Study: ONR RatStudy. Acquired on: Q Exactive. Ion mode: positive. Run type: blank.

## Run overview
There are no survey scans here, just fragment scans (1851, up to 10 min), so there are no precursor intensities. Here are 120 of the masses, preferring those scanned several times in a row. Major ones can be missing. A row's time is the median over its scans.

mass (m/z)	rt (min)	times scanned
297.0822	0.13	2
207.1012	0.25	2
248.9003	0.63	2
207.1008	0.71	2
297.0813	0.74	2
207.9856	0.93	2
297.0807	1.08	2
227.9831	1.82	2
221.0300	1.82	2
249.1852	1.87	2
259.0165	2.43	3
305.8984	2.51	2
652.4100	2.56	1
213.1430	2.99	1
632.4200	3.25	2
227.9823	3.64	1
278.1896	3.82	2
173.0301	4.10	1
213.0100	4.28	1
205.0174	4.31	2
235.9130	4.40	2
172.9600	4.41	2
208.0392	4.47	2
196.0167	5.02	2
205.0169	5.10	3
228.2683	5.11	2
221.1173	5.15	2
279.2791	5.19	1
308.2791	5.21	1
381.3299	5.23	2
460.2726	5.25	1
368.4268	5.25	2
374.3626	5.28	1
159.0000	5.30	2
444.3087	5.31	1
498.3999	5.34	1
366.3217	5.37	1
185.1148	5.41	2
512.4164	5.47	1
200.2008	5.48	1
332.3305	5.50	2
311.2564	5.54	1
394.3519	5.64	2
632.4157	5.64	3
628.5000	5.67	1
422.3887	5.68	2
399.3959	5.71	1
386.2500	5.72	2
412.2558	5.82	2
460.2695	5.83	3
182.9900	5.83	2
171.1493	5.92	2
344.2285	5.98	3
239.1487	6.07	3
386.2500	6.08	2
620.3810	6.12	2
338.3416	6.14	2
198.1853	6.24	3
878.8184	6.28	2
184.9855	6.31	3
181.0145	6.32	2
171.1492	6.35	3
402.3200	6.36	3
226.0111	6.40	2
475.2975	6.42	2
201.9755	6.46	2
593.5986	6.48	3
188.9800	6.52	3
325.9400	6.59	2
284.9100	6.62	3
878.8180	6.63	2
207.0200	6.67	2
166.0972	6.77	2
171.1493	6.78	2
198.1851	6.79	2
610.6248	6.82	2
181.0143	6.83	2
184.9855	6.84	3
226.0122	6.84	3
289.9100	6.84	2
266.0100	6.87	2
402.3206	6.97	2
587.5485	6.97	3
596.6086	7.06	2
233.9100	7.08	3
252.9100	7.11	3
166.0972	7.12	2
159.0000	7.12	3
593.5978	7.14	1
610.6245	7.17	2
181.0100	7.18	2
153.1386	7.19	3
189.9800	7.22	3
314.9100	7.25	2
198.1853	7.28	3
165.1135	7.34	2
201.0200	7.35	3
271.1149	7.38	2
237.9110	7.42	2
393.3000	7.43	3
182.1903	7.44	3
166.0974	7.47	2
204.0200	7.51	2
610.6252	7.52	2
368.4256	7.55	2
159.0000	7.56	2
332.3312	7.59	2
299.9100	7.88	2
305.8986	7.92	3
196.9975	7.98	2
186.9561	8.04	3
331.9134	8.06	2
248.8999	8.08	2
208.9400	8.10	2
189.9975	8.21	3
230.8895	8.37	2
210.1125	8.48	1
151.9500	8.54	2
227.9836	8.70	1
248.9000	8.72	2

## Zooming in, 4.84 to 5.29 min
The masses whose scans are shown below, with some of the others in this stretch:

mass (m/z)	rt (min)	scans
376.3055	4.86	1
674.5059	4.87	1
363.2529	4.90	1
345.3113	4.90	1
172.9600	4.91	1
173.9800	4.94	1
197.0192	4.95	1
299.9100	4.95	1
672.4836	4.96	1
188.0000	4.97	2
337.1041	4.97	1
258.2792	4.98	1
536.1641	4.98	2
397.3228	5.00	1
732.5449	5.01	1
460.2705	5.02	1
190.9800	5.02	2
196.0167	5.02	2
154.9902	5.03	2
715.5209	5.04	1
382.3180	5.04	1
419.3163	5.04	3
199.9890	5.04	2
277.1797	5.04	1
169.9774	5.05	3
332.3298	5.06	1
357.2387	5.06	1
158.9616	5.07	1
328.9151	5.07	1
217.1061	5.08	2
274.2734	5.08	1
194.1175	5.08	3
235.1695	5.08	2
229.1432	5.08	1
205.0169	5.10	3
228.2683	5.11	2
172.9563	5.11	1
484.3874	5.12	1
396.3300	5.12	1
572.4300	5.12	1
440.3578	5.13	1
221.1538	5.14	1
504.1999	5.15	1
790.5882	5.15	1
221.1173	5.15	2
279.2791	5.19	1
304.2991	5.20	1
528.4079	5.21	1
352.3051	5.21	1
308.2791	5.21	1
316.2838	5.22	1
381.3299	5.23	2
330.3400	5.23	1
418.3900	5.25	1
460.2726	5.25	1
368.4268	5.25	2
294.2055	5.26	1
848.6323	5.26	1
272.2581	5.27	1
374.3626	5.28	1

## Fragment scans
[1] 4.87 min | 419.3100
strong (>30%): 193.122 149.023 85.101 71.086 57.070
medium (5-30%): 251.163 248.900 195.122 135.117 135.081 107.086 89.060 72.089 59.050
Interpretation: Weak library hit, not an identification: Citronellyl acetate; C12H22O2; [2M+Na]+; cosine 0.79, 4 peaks. Low-mass fragments fit 135.117 C10H15+, 107.086 C8H11+, 89.060 C4H9O2+, 85.101 C6H13+, 71.086 C5H11+, 59.050 C3H7O+, 57.070 C4H9+.

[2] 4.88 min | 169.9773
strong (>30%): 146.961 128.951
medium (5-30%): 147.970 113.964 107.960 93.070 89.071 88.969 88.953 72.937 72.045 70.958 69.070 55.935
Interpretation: Likely metal adduct ion. Estimated probability 0.53.

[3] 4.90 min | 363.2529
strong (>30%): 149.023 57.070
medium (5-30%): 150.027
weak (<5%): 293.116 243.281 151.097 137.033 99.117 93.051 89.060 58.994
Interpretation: Tentatively Diheptyl phthalate, CCCCCCCOC(=O)c1ccccc1C(=O)OCCCCCCC or a related isomer (C22H34O4, [M+H]+). Estimated probability 0.65.
Peaks: 57.070 C4H9+ | 149.023 C8H5O3+ | 151.097 C6H15O4+

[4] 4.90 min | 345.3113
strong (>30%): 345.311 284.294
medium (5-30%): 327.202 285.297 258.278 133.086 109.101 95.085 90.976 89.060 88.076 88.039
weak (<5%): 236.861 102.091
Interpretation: Ion formula probably C22H42NaO+. This ion alone may not settle the call. Much of the strong signal is not assigned to this ion.

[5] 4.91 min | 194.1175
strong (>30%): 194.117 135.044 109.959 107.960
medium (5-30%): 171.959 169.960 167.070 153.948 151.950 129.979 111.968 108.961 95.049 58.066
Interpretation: Likely formula C11H15NO2 ([M+H]+, ion C11H16NO2+). Much of the strong signal is not assigned to this ion.

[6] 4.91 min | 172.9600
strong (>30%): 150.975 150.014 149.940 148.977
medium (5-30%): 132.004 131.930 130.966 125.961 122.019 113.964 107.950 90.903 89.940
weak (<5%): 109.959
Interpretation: Likely inorganic or metal-containing ion. Estimated probability 0.80.

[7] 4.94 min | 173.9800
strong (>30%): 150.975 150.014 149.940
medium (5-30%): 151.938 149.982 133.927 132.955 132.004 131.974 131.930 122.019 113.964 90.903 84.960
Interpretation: Likely inorganic or metal-containing ion. Estimated probability 0.80.

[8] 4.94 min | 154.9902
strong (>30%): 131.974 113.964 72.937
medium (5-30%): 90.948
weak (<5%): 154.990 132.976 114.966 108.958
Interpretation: Likely inorganic or metal-containing ion. Estimated probability 0.80.

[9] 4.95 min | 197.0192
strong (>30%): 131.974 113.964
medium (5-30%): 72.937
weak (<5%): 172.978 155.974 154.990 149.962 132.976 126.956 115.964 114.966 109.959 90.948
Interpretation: Likely inorganic or metal-containing ion. Estimated probability 0.80.

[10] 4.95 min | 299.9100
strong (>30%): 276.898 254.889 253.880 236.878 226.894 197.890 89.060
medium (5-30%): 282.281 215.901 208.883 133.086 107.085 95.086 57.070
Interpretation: Likely inorganic or metal-containing ion. Estimated probability 0.80.

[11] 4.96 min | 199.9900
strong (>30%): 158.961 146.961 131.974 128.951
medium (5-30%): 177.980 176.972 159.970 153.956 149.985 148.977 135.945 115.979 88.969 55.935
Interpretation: Likely inorganic or metal-containing ion. Estimated probability 0.80.

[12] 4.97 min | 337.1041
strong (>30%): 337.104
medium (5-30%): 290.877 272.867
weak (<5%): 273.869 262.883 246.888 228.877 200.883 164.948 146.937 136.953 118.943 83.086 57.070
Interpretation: Composition C18H18NaO5+; not identified further. This ion alone may not settle the call.

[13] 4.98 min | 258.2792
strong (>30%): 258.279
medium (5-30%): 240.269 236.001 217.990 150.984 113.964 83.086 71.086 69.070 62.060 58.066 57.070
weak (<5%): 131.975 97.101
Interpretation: Likely formula C16H35NO ([M+H]+, ion C16H36NO+).

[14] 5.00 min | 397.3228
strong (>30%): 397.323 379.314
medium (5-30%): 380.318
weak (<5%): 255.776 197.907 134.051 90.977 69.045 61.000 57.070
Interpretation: Tentative formulas, best first: C26H41N2O+ 0.86. Top candidate: [M+H]+ of C26H40N2O. Losses from the precursor: H2O to 379.314.

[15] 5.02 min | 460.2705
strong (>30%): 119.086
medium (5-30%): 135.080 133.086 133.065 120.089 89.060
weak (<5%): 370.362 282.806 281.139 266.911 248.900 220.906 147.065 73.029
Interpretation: Likely formula C26H34O6 ([M+NH4]+, ion C26H38NO6+). This scan alone may not settle the call. Estimated probability 0.76.
Peaks: 119.086 C9H11+ | 133.065 C9H9O+ | 135.080 C9H11O+ | 281.139 C15H21O5+ (C11H17NO lost)

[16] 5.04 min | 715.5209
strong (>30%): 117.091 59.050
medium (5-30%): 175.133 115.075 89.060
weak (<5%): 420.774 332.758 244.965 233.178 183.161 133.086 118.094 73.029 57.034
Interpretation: Likely PPG (12), CC(O)COC(C)COC(C)COC(C)COC(C)COC(C)COC(C)COC(C)COC(C)COC(C)COC(C)COC(C)CO (C36H74O13, [M+H]+). Estimated probability 0.86. Likely class: Organooxygen compounds.
Ranked candidates for C36H74O13 [M+H]+: PPG (12), CC(O)COC(C)COC(C)COC(C)COC(C)COC(C)COC(C)COC(C)COC(C)COC(C)COC(C)COC(C)CO: 86% | none of these: 14%
Peaks: 59.050 C3H7O+ | 89.060 C4H9O2+ (piece *COC(C)CO) | 115.075 C6H11O2+ | 117.091 C6H13O2+ | 175.133 C9H19O3+

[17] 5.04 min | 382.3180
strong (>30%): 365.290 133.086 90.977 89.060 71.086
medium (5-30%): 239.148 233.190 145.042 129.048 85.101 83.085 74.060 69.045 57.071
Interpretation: Likely formula C19H40O6 ([M+NH4]+, ion C19H44NO6+). Estimated probability 0.95.
Ranked candidates for C19H40O6 [M+NH4]+: 3,6,9,12,15-Pentaoxatetracosan-1-ol, CCCCCCCCCOCCOCCOCCOCCOCCO: 51% | CCC(C)CCCCCOCCOCCOCCOCCOCCO: 5% | CC(C)CCCCCCOCCOCCOCCOCCOCCO: 4% | CCCCCC(C)CCOCCOCCOCCOCCOCCO: 4% | CCCCCCC(C)COCCOCCOCCOCCOCCO: 3% | none of these: 33%
Peaks: 57.071 C4H9+ | 71.086 C5H11+ | 83.085 C6H11+ | 85.101 C6H13+ | 89.060 C4H9O2+ | 133.086 C6H13O3+ | 239.148 C10H23O6+ (C9H21N lost) | 365.290 C19H41O6+ (NH3 lost)

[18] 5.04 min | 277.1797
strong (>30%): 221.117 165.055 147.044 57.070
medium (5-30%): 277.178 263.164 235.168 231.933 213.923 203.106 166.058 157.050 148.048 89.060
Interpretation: [M+H]+ of C17H24O3; best candidate, uncertain: 3,5-Di-tert-butyl-4-hydroxycinnamic acid, (E)-, CC(C)(C)c1cc(C=CC(=O)O)cc(C(C)(C)C)c1O. Estimated probability 0.69.
Ranked candidates for C17H24O3 [M+H]+: 3,5-Di-tert-butyl-4-hydroxycinnamic acid, (E)-, CC(C)(C)c1cc(C=CC(=O)O)cc(C(C)(C)C)c1O: 69% | 6,8-ditert-butyl-2-hydroxy-2,3-dihydrochromen-4-one, CC(C)(C)c1cc2c(c(C(C)(C)C)c1)OC(O)CC2=O: 4% | none of these: 27%
Peaks: 57.070 C4H9+ | 147.044 C9H7O2+ (C8H18O lost) | 165.055 C9H9O3+ (C8H16 lost) | 203.106 C13H15O2+ (C4H10O lost) | 221.117 C13H17O3+ (C4H8 lost) | 235.168 C15H23O2+ (C2H2O lost) | 263.164 C16H23O3+ (CH2 lost) | 277.178 C17H25O3+ (precursor)

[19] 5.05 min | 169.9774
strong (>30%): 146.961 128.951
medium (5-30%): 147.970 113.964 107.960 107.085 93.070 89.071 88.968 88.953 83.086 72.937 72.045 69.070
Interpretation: Likely metal adduct ion. Estimated probability 0.53.

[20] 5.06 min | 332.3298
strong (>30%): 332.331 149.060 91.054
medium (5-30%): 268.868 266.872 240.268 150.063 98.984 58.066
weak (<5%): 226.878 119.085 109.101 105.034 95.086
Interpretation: Composition C23H42N+; not identified further.

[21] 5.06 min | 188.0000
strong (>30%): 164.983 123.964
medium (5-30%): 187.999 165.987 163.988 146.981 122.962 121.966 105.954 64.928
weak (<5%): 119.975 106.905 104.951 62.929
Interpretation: Likely inorganic or metal-containing ion. Estimated probability 0.80.

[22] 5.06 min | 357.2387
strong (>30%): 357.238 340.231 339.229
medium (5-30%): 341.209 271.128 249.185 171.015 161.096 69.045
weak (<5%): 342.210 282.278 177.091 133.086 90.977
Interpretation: Losses from the precursor: H2O to 339.229. Low-mass fragments fit 69.045 C3H5N2+.

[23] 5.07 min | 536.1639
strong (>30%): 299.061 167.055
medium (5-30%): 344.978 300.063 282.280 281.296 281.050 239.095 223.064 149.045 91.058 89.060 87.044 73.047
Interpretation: Likely siloxane background ion. Estimated probability 0.95.

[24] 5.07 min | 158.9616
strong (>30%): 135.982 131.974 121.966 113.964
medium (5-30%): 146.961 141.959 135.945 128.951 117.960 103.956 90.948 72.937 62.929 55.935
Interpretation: Likely salt cluster ion. Estimated probability 0.80.

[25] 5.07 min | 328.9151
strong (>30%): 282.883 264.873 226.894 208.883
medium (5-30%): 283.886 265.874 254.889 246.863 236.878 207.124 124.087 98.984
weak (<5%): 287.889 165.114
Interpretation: Likely inorganic or metal-containing ion. Estimated probability 0.80.

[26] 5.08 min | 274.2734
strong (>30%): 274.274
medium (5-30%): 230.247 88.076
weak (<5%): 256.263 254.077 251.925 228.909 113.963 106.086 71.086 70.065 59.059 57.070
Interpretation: Likely formula C16H35NO2 ([M+H]+, ion C16H36NO2+). Estimated probability 0.95.
Ranked candidates: Lauryldiethanolamine, CCCCCCCCCCCCN(CCO)CCO as [M+H]+: 39% | Palmitic acid, CCCCCCCCCCCCCCCC(=O)O as [M+NH4]+: 19% | none of these: 42%
Peaks: 57.070 C4H9+ | 70.065 C4H8N+ | 71.086 C5H11+ | 88.076 C4H10NO+ (C12H26O lost) | 106.086 C4H12NO2+ (C12H24 lost) | 230.247 C14H32NO+ (C2H4O lost) | 256.263 C16H34NO+ (H2O lost) | 274.274 C16H36NO2+ (precursor)

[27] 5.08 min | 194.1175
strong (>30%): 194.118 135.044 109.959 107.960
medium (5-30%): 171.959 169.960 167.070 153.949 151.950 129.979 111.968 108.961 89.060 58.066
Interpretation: Likely formula C11H15NO2 ([M+H]+, ion C11H16NO2+). Much of the strong signal is not assigned to this ion.

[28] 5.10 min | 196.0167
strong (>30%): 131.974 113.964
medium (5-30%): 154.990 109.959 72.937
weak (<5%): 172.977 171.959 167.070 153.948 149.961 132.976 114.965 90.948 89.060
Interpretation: Likely inorganic or metal-containing ion. Estimated probability 0.80.

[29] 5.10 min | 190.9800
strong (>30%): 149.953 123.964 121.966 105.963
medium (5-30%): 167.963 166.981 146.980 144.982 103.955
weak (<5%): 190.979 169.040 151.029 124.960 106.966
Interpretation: Likely inorganic or metal-containing ion. Estimated probability 0.80.

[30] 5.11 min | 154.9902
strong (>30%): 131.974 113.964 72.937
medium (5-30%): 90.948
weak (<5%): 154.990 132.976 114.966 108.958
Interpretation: Likely inorganic or metal-containing ion. Estimated probability 0.80.

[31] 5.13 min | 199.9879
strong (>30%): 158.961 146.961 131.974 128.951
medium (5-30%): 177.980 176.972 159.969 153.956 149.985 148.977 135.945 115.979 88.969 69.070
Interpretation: Likely inorganic or metal-containing ion. Estimated probability 0.80.

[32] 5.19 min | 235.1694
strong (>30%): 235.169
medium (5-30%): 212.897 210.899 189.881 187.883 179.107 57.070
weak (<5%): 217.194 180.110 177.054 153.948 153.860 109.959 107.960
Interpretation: Likely formula C15H22O2 ([M+H]+, ion C15H23O2+).

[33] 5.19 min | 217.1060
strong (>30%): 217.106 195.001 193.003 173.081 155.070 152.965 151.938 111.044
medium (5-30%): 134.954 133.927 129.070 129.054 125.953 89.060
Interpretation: Tentatively Lactone G (AA-DEG), O=C1CCCCC(=O)OCCOCCO1 or a related isomer (C10H16O5, [M+H]+).

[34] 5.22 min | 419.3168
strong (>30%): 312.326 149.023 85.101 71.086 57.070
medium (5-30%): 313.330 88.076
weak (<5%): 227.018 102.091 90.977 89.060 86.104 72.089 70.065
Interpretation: Likely formula C26H42O4 ([M+H]+, ion C26H43O4+). Estimated probability 0.95.
Peaks: 57.070 C4H9+ | 71.086 C5H11+ | 85.101 C6H13+ | 149.023 C8H5O3+

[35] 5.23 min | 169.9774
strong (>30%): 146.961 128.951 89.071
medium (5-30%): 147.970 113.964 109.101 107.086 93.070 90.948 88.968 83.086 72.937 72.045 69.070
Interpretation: Likely inorganic or metal-containing ion. Estimated probability 0.80.

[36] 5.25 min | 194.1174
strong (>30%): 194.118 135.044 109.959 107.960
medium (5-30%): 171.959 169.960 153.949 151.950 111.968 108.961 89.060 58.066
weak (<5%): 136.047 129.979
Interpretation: Likely formula C11H15NO2 ([M+H]+, ion C11H16NO2+).

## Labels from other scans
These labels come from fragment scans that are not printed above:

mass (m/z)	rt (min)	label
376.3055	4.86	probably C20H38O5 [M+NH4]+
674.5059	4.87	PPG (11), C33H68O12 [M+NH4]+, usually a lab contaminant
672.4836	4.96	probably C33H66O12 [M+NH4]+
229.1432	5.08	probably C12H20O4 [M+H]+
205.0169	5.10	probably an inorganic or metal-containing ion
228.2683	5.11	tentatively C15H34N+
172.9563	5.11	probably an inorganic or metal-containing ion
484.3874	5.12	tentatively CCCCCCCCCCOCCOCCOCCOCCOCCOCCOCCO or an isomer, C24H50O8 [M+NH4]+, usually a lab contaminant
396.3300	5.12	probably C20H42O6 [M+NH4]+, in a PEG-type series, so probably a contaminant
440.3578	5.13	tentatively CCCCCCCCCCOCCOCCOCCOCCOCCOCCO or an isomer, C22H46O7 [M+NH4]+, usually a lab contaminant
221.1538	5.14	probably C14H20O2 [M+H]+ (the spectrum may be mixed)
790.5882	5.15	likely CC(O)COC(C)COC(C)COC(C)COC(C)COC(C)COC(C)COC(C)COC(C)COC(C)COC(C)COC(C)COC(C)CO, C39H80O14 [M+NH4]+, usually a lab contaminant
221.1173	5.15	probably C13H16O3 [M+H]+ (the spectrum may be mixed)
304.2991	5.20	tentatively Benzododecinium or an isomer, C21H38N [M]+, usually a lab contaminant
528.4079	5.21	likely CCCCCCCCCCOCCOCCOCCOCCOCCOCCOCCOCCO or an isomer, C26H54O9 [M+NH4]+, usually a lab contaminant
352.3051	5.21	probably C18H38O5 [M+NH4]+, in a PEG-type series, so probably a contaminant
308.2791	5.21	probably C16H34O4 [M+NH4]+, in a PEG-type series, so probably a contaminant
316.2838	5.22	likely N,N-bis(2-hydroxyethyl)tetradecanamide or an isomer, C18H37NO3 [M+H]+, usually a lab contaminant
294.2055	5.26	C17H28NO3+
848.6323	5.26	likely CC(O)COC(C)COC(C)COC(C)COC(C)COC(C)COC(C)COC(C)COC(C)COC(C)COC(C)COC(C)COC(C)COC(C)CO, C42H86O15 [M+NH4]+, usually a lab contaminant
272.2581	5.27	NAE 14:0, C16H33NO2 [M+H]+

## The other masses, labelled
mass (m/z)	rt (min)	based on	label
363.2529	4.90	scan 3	tentatively Diheptyl phthalate or an isomer, C22H34O4 [M+H]+, usually a lab contaminant
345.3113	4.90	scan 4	tentatively C22H42NaO+ (the spectrum may be mixed)
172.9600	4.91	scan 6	probably an inorganic or metal-containing ion
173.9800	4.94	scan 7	probably an inorganic or metal-containing ion
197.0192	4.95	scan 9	probably an inorganic or metal-containing ion
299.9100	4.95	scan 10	probably an inorganic or metal-containing ion
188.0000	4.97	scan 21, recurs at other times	probably an inorganic or metal-containing ion (perhaps background, or a peak's tail)
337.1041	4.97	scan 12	probably C18H18NaO5+
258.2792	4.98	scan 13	probably C16H35NO [M+H]+
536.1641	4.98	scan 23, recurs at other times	probably a siloxane background ion (perhaps background, or a peak's tail)
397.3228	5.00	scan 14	unknown
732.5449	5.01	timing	probably [M+NH4]+ of the molecule that gives 715.5209 (likely PPG (12)), usually a lab contaminant
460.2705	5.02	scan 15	probably C26H34O6 [M+NH4]+
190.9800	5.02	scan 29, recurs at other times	probably an inorganic or metal-containing ion (perhaps background, or a peak's tail)
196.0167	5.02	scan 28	probably an inorganic or metal-containing ion
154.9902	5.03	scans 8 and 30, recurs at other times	probably an inorganic or metal-containing ion (perhaps background, or a peak's tail)
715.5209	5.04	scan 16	likely PPG (12), C36H74O13 [M+H]+, usually a lab contaminant
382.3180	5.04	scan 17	probably C19H40O6 [M+NH4]+
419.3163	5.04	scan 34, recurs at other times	probably C26H42O4 [M+H]+ (perhaps background, or a peak's tail)
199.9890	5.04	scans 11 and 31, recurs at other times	probably an inorganic or metal-containing ion (perhaps background, or a peak's tail)
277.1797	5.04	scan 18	tentatively 3,5-Di-tert-butyl-4-hydroxycinnamic acid, (E)-, C17H24O3 [M+H]+, usually a lab contaminant
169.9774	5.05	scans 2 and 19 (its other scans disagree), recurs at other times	probably a metal adduct ion (perhaps background, or a peak's tail)
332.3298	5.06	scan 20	probably C23H42N+
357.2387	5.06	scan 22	unknown
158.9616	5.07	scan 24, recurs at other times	probably a salt cluster ion (perhaps background, or a peak's tail)
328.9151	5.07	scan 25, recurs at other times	probably an inorganic or metal-containing ion (perhaps background, or a peak's tail)
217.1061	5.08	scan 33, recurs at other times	tentatively Lactone G (AA-DEG) or an isomer, C10H16O5 [M+H]+, usually a lab contaminant (perhaps background, or a peak's tail)
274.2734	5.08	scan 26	probably C16H35NO2 [M+H]+
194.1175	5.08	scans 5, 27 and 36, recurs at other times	probably C11H15NO2 [M+H]+ (the spectrum may be mixed) (perhaps background, or a peak's tail)
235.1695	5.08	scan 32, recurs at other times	probably C15H22O2 [M+H]+ (perhaps background, or a peak's tail)
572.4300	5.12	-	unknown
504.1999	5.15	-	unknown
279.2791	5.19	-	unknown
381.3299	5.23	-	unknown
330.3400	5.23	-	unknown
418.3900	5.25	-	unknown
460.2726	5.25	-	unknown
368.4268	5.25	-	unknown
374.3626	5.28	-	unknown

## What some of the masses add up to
- At 5.04 min, 2 masses probably come from one molecule, likely PPG (12) (C36H74O13), usually a lab contaminant: 715.5209 [M+H]+ and 732.5449 [M+NH4]+.